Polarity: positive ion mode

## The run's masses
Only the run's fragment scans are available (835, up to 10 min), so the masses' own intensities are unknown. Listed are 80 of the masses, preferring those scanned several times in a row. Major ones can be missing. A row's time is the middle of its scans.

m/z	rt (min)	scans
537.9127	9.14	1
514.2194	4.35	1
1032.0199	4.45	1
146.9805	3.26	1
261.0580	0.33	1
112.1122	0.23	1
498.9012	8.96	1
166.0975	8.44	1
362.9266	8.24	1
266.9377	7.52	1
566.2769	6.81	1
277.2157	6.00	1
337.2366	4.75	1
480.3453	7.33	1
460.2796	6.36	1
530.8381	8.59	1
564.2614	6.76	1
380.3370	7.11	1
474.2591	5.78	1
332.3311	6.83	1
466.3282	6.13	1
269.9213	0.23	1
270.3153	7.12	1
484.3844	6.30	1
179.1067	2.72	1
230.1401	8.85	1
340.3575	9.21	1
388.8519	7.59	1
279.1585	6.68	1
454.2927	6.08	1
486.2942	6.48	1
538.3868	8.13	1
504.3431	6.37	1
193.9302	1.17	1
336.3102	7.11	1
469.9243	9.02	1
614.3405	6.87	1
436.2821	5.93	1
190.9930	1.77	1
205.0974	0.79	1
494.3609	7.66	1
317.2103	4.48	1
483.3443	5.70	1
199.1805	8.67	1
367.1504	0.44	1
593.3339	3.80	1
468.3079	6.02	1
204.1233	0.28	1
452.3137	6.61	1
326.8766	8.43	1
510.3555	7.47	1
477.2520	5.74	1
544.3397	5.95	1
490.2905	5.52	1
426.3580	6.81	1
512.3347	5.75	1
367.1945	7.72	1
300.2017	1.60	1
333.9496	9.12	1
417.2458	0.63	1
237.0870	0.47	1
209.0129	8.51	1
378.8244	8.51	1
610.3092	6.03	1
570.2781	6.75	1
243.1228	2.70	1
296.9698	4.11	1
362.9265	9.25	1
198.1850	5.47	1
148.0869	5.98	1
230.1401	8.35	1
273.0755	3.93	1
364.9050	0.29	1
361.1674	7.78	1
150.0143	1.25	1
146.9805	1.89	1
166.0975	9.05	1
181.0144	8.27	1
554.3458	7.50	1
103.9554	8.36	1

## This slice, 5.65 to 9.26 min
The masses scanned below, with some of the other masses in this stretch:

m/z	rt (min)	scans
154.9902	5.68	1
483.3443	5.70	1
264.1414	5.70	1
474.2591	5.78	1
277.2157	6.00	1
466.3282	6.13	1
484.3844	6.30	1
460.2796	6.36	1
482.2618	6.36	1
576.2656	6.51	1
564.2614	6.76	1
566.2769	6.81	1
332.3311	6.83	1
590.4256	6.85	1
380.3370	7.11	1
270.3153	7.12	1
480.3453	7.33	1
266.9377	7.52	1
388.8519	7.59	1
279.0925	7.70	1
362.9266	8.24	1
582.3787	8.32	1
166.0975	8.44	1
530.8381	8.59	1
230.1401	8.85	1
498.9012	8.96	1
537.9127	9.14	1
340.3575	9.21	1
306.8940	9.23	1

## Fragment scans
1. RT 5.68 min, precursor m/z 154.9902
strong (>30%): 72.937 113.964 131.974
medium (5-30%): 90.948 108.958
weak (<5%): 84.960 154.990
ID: Likely inorganic or metal-containing ion. Confidence 0.80.

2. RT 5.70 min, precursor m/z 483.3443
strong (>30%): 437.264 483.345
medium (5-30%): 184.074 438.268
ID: Ion formula C29H48NaO4+; adduct and structure open. Another ion of the same compound would help confirm this. Some main peaks are unassigned, so the spectrum may be mixed.

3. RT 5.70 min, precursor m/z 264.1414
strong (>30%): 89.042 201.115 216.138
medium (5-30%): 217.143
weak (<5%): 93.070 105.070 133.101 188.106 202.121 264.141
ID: Mass differences fit CH4S to 216.138. Best ion formula, uncertain: C15H22NOS+. Confidence 0.68.

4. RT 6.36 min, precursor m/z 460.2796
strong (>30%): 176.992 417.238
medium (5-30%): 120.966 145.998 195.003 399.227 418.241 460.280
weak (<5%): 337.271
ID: A weak lead: LPE O-16:1, C21H44NO6P, [M+Na]+. Confidence 0.54.

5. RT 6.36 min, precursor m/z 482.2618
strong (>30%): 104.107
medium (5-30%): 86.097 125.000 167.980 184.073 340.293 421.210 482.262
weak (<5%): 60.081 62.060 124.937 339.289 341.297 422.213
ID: Appears at about the same time as scan 4, and together they fit one molecule, C21H44NO6P, as [M+Na]+ there and [M+2Na-H]+ here. Going by this scan only: Fragments with one fitting formula: 104.107 C5H14NO+, 86.097 C5H12N+. Possible markers: 104.107 (choline).

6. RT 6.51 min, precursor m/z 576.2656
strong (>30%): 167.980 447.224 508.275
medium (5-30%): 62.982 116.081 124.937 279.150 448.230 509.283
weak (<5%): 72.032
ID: Mass differences fit C5H7NO3 to 447.224. Fragments with one fitting formula: 116.081 C4H10N3O+.

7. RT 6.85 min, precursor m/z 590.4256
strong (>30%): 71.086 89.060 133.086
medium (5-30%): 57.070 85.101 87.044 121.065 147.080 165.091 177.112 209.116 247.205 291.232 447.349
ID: Tentatively CCCCCCCCCc1ccc(OCCOCCOCCOCCOCCOCCOCCOCCO)cc1 or a related isomer (C31H56O9, [M+NH4]+). Confidence 0.53. Likely class: Phenol ethers.
Candidates for C31H56O9 [M+NH4]+, with the chance of each:
0.36 CCCCCCCCCc1ccc(OCCOCCOCCOCCOCCOCCOCCOCCO)cc1
0.07 CCCCCCC(C)(C)c1ccc(OCCOCCOCCOCCOCCOCCOCCOCCO)cc1
0.03 CCC(C)CCC(CC)c1ccc(OCCOCCOCCOCCOCCOCCOCCOCCO)cc1
0.54 something else

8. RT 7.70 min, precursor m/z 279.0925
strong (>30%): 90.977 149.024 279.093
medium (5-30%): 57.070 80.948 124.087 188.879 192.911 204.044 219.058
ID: Ion formula C18H16OP+; adduct and structure open. A better scan would help confirm this. Some main peaks are unassigned, so the spectrum may be mixed.

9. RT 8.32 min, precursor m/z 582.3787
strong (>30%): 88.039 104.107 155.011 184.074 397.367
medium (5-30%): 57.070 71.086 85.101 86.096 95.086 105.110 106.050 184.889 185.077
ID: Assigned product ions: 397.367 C25H49O3+, 184.074 C5H15NO4P+, 155.011 C3H8O5P+, 106.050 C3H8NO3+, 104.107 C5H14NO+, 88.039 C3H6NO2+. A weak lead: LPS 22:0, C28H56NO9P, [M+H]+. Confidence 0.58.

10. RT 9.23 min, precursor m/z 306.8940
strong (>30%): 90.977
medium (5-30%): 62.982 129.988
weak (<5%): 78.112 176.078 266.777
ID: Likely inorganic or metal-containing ion. Confidence 0.65.

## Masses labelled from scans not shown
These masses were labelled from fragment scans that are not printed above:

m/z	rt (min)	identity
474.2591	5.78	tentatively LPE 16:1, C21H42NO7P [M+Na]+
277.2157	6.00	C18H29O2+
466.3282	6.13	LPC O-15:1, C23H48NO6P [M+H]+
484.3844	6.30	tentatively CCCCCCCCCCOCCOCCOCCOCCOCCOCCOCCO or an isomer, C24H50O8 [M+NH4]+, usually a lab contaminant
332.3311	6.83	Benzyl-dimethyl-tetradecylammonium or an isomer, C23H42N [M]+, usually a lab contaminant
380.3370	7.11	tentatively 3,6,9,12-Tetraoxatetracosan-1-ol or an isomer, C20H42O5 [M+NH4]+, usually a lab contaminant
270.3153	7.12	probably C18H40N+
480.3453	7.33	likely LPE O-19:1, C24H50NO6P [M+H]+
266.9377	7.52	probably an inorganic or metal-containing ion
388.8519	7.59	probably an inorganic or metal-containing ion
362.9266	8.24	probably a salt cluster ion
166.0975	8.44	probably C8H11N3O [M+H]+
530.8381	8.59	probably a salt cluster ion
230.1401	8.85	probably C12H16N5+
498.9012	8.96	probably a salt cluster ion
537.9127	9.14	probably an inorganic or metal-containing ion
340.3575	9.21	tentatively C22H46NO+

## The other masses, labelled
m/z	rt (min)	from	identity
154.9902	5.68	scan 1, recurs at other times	probably an inorganic or metal-containing ion (perhaps background, or a peak's tail)
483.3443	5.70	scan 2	probably C29H48NaO4+ (the spectrum may be mixed)
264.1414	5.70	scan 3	tentatively C15H22NOS+
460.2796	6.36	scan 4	tentatively LPE O-16:1, C21H44NO6P [M+Na]+
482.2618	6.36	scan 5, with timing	probably [M+2Na-H]+ of the molecule that gives 460.2796 (tentatively LPE O-16:1)
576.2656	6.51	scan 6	unlabelled
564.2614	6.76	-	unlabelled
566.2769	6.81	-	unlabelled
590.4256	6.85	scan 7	tentatively CCCCCCCCCc1ccc(OCCOCCOCCOCCOCCOCCOCCOCCO)cc1 or an isomer, C31H56O9 [M+NH4]+, usually a lab contaminant
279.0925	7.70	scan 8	probably C18H16OP+ (the spectrum may be mixed)
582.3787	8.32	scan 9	tentatively LPS 22:0, C28H56NO9P [M+H]+
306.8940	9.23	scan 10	probably an inorganic or metal-containing ion

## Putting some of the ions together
- At 6.36 min, 2 masses probably come from one molecule, tentatively LPE O-16:1 (C21H44NO6P): 460.2796 [M+Na]+ and 482.2618 [M+2Na-H]+.